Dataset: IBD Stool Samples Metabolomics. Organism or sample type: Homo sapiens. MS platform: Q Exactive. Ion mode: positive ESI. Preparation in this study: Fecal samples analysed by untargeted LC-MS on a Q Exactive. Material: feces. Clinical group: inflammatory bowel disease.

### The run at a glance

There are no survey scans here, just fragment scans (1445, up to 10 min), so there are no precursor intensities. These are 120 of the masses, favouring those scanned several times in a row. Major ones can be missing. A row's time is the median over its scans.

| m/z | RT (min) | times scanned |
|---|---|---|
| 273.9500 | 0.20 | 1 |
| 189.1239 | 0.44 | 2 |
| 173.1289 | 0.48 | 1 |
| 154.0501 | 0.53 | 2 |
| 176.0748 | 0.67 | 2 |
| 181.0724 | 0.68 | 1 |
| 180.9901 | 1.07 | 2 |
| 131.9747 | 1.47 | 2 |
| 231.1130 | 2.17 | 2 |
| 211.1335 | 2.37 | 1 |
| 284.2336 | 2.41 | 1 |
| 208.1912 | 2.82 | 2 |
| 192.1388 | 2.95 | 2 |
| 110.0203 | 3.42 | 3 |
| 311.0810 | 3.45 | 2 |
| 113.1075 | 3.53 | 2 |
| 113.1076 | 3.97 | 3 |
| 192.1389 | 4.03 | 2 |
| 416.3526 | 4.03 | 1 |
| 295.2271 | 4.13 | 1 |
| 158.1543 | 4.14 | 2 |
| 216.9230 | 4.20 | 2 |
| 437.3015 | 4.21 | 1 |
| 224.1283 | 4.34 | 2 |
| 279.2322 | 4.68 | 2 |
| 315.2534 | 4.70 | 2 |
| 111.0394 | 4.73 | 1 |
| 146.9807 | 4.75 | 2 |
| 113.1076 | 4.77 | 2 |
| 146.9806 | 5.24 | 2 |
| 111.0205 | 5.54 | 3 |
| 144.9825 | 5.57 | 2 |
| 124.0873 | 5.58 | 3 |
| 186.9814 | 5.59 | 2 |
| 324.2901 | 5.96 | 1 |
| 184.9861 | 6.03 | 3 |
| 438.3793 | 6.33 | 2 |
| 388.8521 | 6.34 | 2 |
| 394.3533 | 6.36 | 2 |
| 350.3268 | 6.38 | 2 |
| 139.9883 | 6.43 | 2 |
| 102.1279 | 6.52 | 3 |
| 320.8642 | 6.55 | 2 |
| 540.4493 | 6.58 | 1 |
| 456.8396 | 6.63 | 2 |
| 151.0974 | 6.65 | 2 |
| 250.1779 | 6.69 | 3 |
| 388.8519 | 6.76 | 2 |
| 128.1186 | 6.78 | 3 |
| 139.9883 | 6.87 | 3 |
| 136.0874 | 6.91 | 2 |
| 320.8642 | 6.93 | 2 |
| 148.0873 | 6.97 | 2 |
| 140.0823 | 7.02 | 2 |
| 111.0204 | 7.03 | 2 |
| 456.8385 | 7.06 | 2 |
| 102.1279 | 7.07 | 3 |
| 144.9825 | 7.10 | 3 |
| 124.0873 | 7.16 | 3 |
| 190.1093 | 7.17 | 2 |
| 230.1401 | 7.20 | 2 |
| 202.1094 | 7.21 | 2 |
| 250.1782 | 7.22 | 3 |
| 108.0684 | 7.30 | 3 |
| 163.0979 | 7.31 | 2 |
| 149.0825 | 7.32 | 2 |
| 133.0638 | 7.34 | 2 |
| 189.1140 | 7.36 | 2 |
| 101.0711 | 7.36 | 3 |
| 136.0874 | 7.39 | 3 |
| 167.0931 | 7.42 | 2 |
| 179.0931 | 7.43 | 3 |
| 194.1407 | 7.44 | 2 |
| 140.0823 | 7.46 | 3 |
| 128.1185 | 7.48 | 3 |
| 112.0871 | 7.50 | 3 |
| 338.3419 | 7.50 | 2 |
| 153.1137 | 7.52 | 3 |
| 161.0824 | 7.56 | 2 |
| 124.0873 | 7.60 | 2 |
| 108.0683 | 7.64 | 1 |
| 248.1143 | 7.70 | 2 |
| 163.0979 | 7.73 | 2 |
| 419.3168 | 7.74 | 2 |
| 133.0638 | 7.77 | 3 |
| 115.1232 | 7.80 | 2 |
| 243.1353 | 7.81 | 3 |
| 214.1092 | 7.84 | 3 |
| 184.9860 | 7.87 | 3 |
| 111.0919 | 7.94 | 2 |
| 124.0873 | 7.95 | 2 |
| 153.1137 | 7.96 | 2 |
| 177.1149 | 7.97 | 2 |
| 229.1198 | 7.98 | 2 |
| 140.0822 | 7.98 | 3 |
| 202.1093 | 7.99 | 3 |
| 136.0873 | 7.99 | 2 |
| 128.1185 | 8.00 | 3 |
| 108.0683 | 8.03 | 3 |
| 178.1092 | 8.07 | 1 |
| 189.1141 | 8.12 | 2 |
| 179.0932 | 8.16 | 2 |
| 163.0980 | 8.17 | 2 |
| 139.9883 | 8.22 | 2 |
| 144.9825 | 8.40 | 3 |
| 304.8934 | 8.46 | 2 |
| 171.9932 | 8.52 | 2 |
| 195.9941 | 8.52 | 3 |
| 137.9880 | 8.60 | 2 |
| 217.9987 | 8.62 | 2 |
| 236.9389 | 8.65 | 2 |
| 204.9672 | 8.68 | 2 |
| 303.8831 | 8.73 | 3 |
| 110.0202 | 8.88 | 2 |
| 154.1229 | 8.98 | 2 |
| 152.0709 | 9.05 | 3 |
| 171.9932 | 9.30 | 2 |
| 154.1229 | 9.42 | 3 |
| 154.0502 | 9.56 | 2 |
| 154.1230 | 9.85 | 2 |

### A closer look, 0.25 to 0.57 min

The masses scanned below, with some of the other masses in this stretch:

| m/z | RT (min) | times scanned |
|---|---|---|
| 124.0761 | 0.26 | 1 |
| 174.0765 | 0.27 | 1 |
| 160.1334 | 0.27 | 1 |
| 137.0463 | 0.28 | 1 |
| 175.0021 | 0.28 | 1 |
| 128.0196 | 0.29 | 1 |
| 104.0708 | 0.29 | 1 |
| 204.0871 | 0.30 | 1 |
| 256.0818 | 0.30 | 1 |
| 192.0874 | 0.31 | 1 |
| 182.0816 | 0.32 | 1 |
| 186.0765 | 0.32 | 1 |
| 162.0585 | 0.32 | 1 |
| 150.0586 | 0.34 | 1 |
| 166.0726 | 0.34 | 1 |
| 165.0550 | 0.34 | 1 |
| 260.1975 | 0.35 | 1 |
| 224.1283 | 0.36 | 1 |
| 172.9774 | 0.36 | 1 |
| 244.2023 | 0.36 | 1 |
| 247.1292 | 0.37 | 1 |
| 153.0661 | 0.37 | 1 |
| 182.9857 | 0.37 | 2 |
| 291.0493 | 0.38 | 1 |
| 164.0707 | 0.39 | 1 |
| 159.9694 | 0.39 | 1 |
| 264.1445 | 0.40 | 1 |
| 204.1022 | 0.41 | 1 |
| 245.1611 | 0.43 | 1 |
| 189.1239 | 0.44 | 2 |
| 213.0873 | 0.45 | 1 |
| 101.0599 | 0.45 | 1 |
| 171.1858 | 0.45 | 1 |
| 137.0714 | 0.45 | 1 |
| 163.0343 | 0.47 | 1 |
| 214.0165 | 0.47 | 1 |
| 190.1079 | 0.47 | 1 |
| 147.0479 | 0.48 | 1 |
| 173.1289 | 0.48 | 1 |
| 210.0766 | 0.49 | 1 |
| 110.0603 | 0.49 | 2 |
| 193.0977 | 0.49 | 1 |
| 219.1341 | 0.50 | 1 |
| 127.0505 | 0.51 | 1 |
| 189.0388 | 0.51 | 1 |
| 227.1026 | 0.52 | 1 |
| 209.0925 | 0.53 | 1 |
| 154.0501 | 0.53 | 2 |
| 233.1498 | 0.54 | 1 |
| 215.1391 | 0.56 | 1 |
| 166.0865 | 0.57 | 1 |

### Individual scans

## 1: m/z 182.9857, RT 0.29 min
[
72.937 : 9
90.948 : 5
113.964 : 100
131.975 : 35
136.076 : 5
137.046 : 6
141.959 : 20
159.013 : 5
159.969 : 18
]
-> Likely inorganic or metal-containing ion. (p = 0.80)

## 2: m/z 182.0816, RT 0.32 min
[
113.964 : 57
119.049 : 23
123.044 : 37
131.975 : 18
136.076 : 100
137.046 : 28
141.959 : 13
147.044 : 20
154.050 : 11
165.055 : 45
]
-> Likely Tyrosine, NC(Cc1ccc(O)cc1)C(=O)O (C9H11NO3, [M+H]+). (p = 0.78).
Peak assignments:
  165.055: C9H9O3+
  154.050: C7H8NO3+
  147.044: C9H7O2+
  136.076: C8H10NO+ tyrosine immonium
  123.044: C7H7O2+
  119.049: C8H7O+
Chance of each structure for C9H11NO3 [M+H]+:
  Tyrosine, NC(Cc1ccc(O)cc1)C(=O)O: 0.78
  other: 0.22

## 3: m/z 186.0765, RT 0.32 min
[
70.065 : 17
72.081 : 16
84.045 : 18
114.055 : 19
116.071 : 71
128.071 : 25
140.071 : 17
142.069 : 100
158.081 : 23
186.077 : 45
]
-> Ion formula C8H12NO4+; adduct and structure open. (p = 1.00).
Peak assignments:
  186.077: C8H12NO4+ (precursor)
  158.081: C7H12NO3+
  140.071: C7H10NO2+
  128.071: C6H10NO2+
  116.071: C5H10NO2+
  114.055: C5H8NO2+
  84.045: C4H6NO+
  72.081: C4H10N+
  70.065: C4H8N+

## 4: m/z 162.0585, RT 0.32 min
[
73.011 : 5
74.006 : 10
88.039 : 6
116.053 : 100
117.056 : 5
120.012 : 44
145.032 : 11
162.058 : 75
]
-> [M+H]+ of C6H11NO2S; best candidate, uncertain: S-allyl-L-cysteine, C=CCSCC(N)C(=O)O. (p = 0.58). Class: Carboxylic acids and derivatives.
Peak assignments:
  162.058: C6H12NO2S+ (precursor)
  145.032: C6H9O2S+
  120.012: C3H6NO2S+
  116.053: C5H10NS+
  88.039: C3H6NO2+
  74.006: C2H4NS+
  73.011: C3H5S+
Chance of each structure for C6H11NO2S [M+H]+:
  S-allyl-L-cysteine, C=CCSCC(N)C(=O)O: 0.58
  6-methylthiomorpholine-3-carboxylic acid, CC1CNC(C(=O)O)CS1: 0.05
  5-methylthiomorpholine-3-carboxylic acid, CC1CSCC(C(=O)O)N1: 0.03
  other: 0.34

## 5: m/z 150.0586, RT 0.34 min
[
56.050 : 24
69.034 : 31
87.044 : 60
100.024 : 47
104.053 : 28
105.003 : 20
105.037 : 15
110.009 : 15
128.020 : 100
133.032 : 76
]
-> Likely formula C5H11NO2S ([M+H]+, ion C5H12NO2S+). (p = 0.94).
Peak assignments:
  133.032: C5H9O2S+
  105.037: C4H9OS+
  104.053: C4H10NS+
  87.044: C4H7O2+
  69.034: C4H5O+
  56.050: C3H6N+
Chance of each structure for C5H11NO2S [M+H]+:
  Methionine, CSCCC(N)C(=O)O: 0.18
  other: 0.82

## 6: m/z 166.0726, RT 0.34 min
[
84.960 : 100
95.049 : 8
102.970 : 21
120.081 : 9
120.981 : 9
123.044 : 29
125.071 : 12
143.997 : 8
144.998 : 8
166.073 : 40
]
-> Ion formula probably C6H8N5O+. A better scan would help confirm this. Much of the strong signal is not assigned to this ion.

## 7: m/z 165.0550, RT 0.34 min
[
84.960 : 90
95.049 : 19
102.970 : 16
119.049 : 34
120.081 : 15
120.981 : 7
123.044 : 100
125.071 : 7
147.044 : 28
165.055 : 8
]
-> Elutes with scan 2, and the two masses fit one molecule, C9H11NO3, as [M+H]+ there and [M+H-NH3]+ here. Going by this scan only: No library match. Formula: undetermined. Losses from the precursor: H2O to 147.044, C2H2O to 123.044, CH2O2 to 119.049. Low-mass fragments fit 123.044 C7H7O2+, 95.049 C6H7O+.

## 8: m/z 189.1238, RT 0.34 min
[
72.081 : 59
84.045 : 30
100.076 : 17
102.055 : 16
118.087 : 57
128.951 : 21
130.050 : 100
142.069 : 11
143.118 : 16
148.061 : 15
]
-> Likely formula C8H16N2O3 ([M+H]+, ion C8H17N2O3+). (p = 0.73).
Peak assignments:
  143.118: C7H15N2O+
  130.050: C5H8NO3+
  118.087: C5H12NO2+
  102.055: C4H8NO2+
  100.076: C5H10NO+
  84.045: C4H6NO+
  72.081: C4H10N+

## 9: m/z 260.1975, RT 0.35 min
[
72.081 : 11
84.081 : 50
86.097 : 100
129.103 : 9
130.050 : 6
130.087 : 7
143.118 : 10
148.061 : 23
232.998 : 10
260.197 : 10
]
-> Likely formula C12H25N3O3 ([M+H]+, ion C12H26N3O3+). (p = 0.97).
Peak assignments:
  260.197: C12H26N3O3+ (precursor)
  143.118: C7H15N2O+
  130.087: C6H12NO2+
  130.050: C5H8NO3+
  129.103: C6H13N2O+
  86.097: C5H12N+
  84.081: C5H10N+
  72.081: C4H10N+
Chance of each structure for C12H25N3O3 [M+H]+:
  isoleucyl-lysine, CCC(C)C(N)C(=O)NC(CCCCN)C(=O)O: 0.17
  leucyllysine, CC(C)CC(N)C(=O)NC(CCCCN)C(=O)O: 0.10
  H-Lys-Leu-OH, CC(C)CC(NC(=O)C(N)CCCCN)C(=O)O: 0.04
  Lysyl-Isoleucine, CCC(C)C(NC(=O)C(N)CCCCN)C(=O)O: 0.04
  other: 0.65

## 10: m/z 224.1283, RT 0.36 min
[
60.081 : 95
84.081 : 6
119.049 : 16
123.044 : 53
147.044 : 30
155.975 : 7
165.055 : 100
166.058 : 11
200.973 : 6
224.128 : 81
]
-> Ion formula C12H18NO3+; adduct and structure open. (p = 1.00).
Peak assignments:
  224.128: C12H18NO3+ (precursor)
  165.055: C9H9O3+
  147.044: C9H7O2+
  123.044: C7H7O2+
  119.049: C8H7O+
  84.081: C5H10N+
  60.081: C3H10N+

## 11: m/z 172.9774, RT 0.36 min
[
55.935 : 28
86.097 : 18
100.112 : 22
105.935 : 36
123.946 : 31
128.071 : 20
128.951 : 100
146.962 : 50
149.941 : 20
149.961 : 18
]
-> Likely inorganic or metal-containing ion. (p = 0.80)

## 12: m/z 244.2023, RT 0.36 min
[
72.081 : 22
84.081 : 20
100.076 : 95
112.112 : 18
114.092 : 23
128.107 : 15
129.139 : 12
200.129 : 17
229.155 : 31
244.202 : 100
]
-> Likely formula C12H25N3O2 ([M+H]+, ion C12H26N3O2+). A better scan would help confirm this. (p = 0.88).
Peak assignments:
  244.202: C12H26N3O2+ (precursor)
  129.139: C7H17N2+
  128.107: C7H14NO+
  114.092: C6H12NO+
  112.112: C7H14N+
  100.076: C5H10NO+
  84.081: C5H10N+
  72.081: C4H10N+
Chance of each structure for C12H25N3O2 [M+H]+:
  CCC(=O)NCCCCNCCCNC(C)=O (in silico): 0.10
  CCC(=O)NCCCNCCCCNC(C)=O (in silico): 0.04
  other: 0.86

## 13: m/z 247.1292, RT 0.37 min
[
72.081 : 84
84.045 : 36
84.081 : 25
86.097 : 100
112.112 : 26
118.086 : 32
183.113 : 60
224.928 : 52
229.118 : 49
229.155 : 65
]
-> Likely formula C10H18N2O5 ([M+H]+, ion C10H19N2O5+). (p = 0.98).
Peak assignments:
  229.118: C10H17N2O4+
  183.113: C9H15N2O2+
  118.086: C5H12NO2+
  112.112: C7H14N+
  86.097: C5H12N+
  84.081: C5H10N+
  84.045: C4H6NO+
  72.081: C4H10N+
Chance of each structure for C10H18N2O5 [M+H]+:
  H-glu-val-oh, CC(C)C(NC(=O)C(N)CCC(=O)O)C(=O)O: 0.07
  gamma-glutamylvaline, CC(C)C(NC(=O)CCC(N)C(=O)O)C(=O)O: 0.07
  other: 0.86

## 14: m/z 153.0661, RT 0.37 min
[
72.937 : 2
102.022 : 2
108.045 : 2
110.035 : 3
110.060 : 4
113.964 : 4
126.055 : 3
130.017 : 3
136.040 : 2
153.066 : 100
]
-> Likely formula C7H8N2O2 ([M+H]+, ion C7H9N2O2+).

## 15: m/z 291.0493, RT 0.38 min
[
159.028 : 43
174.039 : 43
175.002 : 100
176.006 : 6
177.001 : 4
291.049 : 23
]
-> [M+K]+ of C10H12N4O4; a weak lead is Deoxyinosine, O=c1[nH]cnc2c1ncn2C1CC(O)C(CO)O1 or something close to it. This ion alone may not settle the call. (p = 0.62).
Peak assignments:
  291.049: C10H12KN4O4+ (precursor)
  174.039: C4H6N4O4+•

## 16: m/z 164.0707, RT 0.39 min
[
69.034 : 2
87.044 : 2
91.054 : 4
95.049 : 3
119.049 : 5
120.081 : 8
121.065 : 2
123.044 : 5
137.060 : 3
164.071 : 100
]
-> Ion formula C9H10NO2+; adduct and structure open. (p = 1.00).
Peak assignments:
  164.071: C9H10NO2+ (precursor)
  137.060: C8H9O2+
  123.044: C7H7O2+
  121.065: C8H9O+
  120.081: C8H10N+
  119.049: C8H7O+
  95.049: C6H7O+
  91.054: C7H7+
  87.044: C4H7O2+
  69.034: C4H5O+

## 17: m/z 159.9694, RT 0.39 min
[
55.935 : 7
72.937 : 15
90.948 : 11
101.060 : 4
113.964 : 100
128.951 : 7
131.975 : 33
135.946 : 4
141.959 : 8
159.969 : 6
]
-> Likely inorganic or metal-containing ion. (p = 0.80)

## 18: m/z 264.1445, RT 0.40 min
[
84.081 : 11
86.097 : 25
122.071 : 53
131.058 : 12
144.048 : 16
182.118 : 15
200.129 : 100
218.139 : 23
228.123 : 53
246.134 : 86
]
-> Likely formula C11H21NO6 ([M+H]+, ion C11H22NO6+). (p = 0.95). Class: Carboxylic acids and derivatives.
Peak assignments:
  246.134: C11H20NO5+
  228.123: C11H18NO4+
  218.139: C10H20NO4+
  200.129: C10H18NO3+
  182.118: C10H16NO2+
  86.097: C5H12N+
  84.081: C5H10N+
Chance of each structure for C11H21NO6 [M+H]+:
  CC(C)CC(NCC(=O)C(O)C(O)CO)C(=O)O: 0.19
  CC(C)CC(NCC1(O)OCC(O)C1O)C(=O)O (in silico): 0.06
  other: 0.75

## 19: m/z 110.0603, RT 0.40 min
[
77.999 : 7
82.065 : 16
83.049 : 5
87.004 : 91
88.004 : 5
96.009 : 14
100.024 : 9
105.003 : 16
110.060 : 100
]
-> Ion formula probably C6H8NO+. A better scan would help confirm this. Much of the strong signal is not assigned to this ion.

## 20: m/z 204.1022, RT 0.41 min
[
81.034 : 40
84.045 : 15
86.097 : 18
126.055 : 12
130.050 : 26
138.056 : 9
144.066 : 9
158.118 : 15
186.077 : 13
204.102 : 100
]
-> Likely formula C12H13NO2 ([M+H]+, ion C12H14NO2+).

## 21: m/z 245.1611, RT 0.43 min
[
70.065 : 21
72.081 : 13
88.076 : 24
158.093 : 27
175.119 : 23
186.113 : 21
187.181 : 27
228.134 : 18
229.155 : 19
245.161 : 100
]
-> [M+H]+ of C10H20N4O3; a weak lead is C4:0 N-Acyl Arginine, CCCC(=O)NC(CCCNC(=N)N)C(=O)O or something close to it. The candidate was generated in silico. (p = 0.71). Class: Carboxylic acids and derivatives.
Peak assignments:
  245.161: C10H21N4O3+ (precursor)
  228.134: C10H18N3O3+
  186.113: C9H16NO3+
  175.119: C6H15N4O2+
  158.093: C6H12N3O2+
  88.076: C4H10NO+
  72.081: C4H10N+
  70.065: C4H8N+

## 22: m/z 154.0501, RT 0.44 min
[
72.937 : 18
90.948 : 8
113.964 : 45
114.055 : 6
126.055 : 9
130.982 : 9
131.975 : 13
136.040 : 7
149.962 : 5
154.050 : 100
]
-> Ion formula probably C7H8NO3+.

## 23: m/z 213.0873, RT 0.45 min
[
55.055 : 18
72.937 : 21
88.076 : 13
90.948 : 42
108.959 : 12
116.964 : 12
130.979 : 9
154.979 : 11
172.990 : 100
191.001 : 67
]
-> Ion formula C9H13N2O4+; adduct and structure open. A better scan would help confirm this. Much of the strong signal is not assigned to this ion.

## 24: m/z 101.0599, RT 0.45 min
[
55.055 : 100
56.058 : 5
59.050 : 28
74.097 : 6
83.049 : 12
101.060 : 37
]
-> [M+H]+ of C5H8O2; a weak lead is 5-valerolactone, O=C1CCCCO1 or something close to it. (p = 0.53).
Peak assignments:
  101.060: C5H9O2+ (precursor)
  83.049: C5H7O+
  59.050: C3H7O+
  55.055: C4H7+
Chance of each structure for C5H8O2 [M+H]+:
  5-valerolactone, O=C1CCCCO1: 0.32
  Gamma-Valerolactone, CC1CCC(=O)O1: 0.05
  other: 0.63

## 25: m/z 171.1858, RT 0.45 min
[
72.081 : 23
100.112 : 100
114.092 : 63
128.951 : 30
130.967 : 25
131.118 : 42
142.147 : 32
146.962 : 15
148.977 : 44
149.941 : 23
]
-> Ion formula probably C10H23N2+. A better scan would help confirm this. Much of the strong signal is not assigned to this ion.

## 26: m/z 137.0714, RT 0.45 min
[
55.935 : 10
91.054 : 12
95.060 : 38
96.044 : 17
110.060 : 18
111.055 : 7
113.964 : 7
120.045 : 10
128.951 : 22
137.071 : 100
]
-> Ion formula C7H9N2O+; adduct and structure open. (p = 0.91).
Peak assignments:
  137.071: C7H9N2O+ (precursor)
  120.045: C7H6NO+
  111.055: C5H7N2O+
  110.060: C6H8NO+
  96.044: C5H6NO+
  95.060: C5H7N2+

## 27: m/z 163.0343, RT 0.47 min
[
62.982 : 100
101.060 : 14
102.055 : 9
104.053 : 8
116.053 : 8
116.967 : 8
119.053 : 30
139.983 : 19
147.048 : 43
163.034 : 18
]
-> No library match. Formula: undetermined.

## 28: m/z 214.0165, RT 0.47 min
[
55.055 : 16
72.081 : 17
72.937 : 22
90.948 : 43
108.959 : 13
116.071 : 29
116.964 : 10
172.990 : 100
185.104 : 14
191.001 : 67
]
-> Likely iron adduct ion: FeC7H12NO3+. (p = 0.85)

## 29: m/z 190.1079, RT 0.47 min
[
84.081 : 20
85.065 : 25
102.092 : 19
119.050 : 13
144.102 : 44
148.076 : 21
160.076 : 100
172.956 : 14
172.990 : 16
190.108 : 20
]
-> Ion formula C8H16NO4+; adduct and structure open.

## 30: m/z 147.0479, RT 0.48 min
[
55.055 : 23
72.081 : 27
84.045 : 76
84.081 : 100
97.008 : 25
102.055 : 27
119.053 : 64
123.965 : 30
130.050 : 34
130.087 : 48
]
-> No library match. Formula: undetermined. Losses from the precursor: CO to 119.053. Low-mass fragments fit 84.045 C4H6NO+, 55.055 C4H7+. Possible markers: 84.045 (glutamate or glutamine fragment).

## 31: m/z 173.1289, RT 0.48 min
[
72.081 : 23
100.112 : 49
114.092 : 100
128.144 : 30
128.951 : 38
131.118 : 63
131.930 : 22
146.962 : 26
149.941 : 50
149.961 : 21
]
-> Likely formula C8H16N2O2 ([M+H]+, ion C8H17N2O2+). Much of the strong signal is not assigned to this ion.

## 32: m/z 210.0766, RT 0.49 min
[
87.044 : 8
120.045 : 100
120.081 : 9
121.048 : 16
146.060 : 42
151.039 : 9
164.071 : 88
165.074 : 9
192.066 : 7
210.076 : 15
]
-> Likely formula C10H11NO4 ([M+H]+, ion C10H12NO4+). (p = 0.92).
Peak assignments:
  210.076: C10H12NO4+ (precursor)
  192.066: C10H10NO3+
  164.071: C9H10NO2+
  151.039: C8H7O3+
  146.060: C9H8NO+
  120.081: C8H10N+
  120.045: C7H6NO+
  87.044: C4H7O2+

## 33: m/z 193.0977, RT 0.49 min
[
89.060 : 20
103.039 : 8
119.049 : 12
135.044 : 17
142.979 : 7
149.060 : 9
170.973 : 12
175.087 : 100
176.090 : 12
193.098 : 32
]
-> Ion formula probably C10H13N2O2+. (p = 0.66).
Peak assignments:
  193.098: C10H13N2O2+ (precursor)
  175.087: C10H11N2O+
  149.060: C9H9O2+
  135.044: C8H7O2+
  119.049: C8H7O+

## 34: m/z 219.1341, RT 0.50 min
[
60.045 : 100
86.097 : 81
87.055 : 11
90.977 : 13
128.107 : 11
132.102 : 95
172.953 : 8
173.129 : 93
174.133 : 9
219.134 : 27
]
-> Level 2: Serylleucine | C9H18N2O4 | [M+H]+ | CC(C)CC(NC(=O)C(N)CO)C(=O)O Stereochemistry is not determined.
Peak assignments:
  219.134: C9H19N2O4+ (precursor)
  173.129: C8H17N2O2+
  132.102: C6H14NO2+
  128.107: C7H14NO+
  87.055: C3H7N2O+
  86.097: C5H12N+
  60.045: C2H6NO+

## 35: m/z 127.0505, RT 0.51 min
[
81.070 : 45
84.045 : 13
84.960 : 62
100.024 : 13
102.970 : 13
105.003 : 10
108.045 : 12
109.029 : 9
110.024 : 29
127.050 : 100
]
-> Likely Thymine, Cc1cnc(O)nc1O (C5H6N2O2, [M+H]+).

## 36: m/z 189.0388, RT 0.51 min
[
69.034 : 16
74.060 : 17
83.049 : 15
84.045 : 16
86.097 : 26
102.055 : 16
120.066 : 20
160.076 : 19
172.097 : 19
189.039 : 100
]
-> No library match. Formula: undetermined. Low-mass fragments fit 84.045 C4H6NO+, 83.049 C5H7O+, 69.034 C4H5O+. Possible markers: 84.045 (glutamate or glutamine fragment).

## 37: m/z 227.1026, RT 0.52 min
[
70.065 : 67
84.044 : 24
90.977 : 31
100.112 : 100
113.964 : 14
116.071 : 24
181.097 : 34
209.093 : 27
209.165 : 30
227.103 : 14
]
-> Likely formula C10H14N2O4 ([M+H]+, ion C10H15N2O4+).

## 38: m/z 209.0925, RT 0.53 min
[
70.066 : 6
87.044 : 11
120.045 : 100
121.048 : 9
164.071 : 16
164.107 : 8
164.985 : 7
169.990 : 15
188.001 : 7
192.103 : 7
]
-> Likely formula C10H12N2O3 ([M+H]+, ion C10H13N2O3+). (p = 0.75).
Peak assignments:
  164.071: C9H10NO2+
  120.045: C7H6NO+
  87.044: C4H7O2+
  70.066: C4H8N+
Chance of each structure for C10H12N2O3 [M+H]+:
  Kynurenine, Nc1ccccc1C(=O)CC(N)C(=O)O: 0.23
  2-[(2-aminobenzoyl)amino]propanoic acid, CC(NC(=O)c1ccccc1N)C(=O)O: 0.04
  other: 0.73

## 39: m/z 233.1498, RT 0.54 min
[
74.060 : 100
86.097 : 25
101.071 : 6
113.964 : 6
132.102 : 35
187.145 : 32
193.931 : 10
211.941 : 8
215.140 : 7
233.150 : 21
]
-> Likely formula C10H20N2O4 ([M+H]+, ion C10H21N2O4+). (p = 0.96).
Peak assignments:
  233.150: C10H21N2O4+ (precursor)
  215.140: C10H19N2O3+
  187.145: C9H19N2O2+
  132.102: C6H14NO2+
  101.071: C4H9N2O+
  86.097: C5H12N+
  74.060: C3H8NO+

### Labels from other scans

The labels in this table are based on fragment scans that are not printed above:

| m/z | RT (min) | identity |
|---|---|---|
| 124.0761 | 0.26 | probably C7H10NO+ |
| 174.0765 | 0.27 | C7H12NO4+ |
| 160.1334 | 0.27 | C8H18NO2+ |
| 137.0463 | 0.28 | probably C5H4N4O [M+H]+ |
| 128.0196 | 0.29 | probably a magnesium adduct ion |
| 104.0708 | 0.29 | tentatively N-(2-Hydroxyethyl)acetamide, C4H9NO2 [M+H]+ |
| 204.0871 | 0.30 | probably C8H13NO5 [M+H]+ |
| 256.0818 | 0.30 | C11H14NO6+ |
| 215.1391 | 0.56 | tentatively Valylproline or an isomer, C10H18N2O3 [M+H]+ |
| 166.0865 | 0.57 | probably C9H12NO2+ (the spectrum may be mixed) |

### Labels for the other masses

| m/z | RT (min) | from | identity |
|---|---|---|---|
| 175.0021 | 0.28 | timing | probably [M+K]+ of the molecule that gives 137.0463 (C5H4N4O) |
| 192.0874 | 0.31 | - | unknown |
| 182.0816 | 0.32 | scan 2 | likely Tyrosine, C9H11NO3 [M+H]+ |
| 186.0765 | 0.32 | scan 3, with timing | probably [M+H-H2O]+ of the molecule that gives 204.0871 (C8H13NO5) |
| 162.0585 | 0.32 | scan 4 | tentatively S-allyl-L-cysteine, C6H11NO2S [M+H]+ |
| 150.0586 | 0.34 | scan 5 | probably C5H11NO2S [M+H]+ |
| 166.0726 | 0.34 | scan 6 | tentatively C6H8N5O+ (the spectrum may be mixed) |
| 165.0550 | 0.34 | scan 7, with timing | probably [M+H-NH3]+ of the molecule that gives 182.0816 (likely Tyrosine) |
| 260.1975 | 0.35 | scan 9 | probably C12H25N3O3 [M+H]+ |
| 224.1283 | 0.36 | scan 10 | C12H18NO3+ |
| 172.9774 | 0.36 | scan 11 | probably an inorganic or metal-containing ion |
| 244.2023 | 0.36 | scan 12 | probably C12H25N3O2 [M+H]+ |
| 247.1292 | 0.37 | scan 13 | probably C10H18N2O5 [M+H]+ |
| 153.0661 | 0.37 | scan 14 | probably C7H8N2O2 [M+H]+ |
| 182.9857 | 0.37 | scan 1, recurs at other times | probably an inorganic or metal-containing ion (perhaps background, or a peak's tail) |
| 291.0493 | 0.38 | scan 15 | tentatively Deoxyinosine or an isomer, C10H12N4O4 [M+K]+ |
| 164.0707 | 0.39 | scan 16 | C9H10NO2+ |
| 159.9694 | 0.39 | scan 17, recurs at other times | probably an inorganic or metal-containing ion (perhaps background, or a peak's tail) |
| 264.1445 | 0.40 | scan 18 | probably C11H21NO6 [M+H]+ |
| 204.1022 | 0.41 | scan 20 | probably C12H13NO2 [M+H]+ |
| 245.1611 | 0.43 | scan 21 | tentatively C4:0 N-Acyl Arginine or an isomer, C10H20N4O3 [M+H]+ |
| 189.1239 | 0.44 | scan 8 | probably C8H16N2O3 [M+H]+ |
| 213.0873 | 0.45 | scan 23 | probably C9H13N2O4+ (the spectrum may be mixed) |
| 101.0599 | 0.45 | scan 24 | tentatively 5-valerolactone or an isomer, C5H8O2 [M+H]+ |
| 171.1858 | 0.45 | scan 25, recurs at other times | tentatively C10H23N2+ (the spectrum may be mixed) (perhaps background, or a peak's tail) |
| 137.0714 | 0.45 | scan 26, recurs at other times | C7H9N2O+ (perhaps background, or a peak's tail) |
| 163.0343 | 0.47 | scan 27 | unknown |
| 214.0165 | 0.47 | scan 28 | probably an iron adduct ion |
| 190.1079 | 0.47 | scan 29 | probably C8H16NO4+ |
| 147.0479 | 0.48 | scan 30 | unknown |
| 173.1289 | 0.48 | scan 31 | probably C8H16N2O2 [M+H]+ (the spectrum may be mixed) |
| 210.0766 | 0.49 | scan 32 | probably C10H11NO4 [M+H]+ |
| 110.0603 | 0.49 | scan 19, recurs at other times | tentatively C6H8NO+ (the spectrum may be mixed) (perhaps background, or a peak's tail) |
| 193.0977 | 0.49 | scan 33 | tentatively C10H13N2O2+ |
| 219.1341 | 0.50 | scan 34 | putatively Serylleucine or an isomer, C9H18N2O4 [M+H]+ |
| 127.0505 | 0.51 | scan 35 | likely Thymine, C5H6N2O2 [M+H]+ |
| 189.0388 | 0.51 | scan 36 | unknown |
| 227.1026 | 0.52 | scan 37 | probably C10H14N2O4 [M+H]+ |
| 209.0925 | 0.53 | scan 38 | probably C10H12N2O3 [M+H]+ |
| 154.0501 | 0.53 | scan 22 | tentatively C7H8NO3+ |
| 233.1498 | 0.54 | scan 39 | probably C10H20N2O4 [M+H]+ |

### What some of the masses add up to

- At 0.28 min, 2 masses probably come from one molecule, C5H4N4O: 137.0463 [M+H]+ and 175.0021 [M+K]+.
- At 0.30 min, 2 masses probably come from one molecule, C8H13NO5: 204.0871 [M+H]+ and 186.0765 [M+H-H2O]+.
- At 0.32 min, 2 masses probably come from one molecule, likely Tyrosine (C9H11NO3): 182.0816 [M+H]+ and 165.0550 [M+H-NH3]+.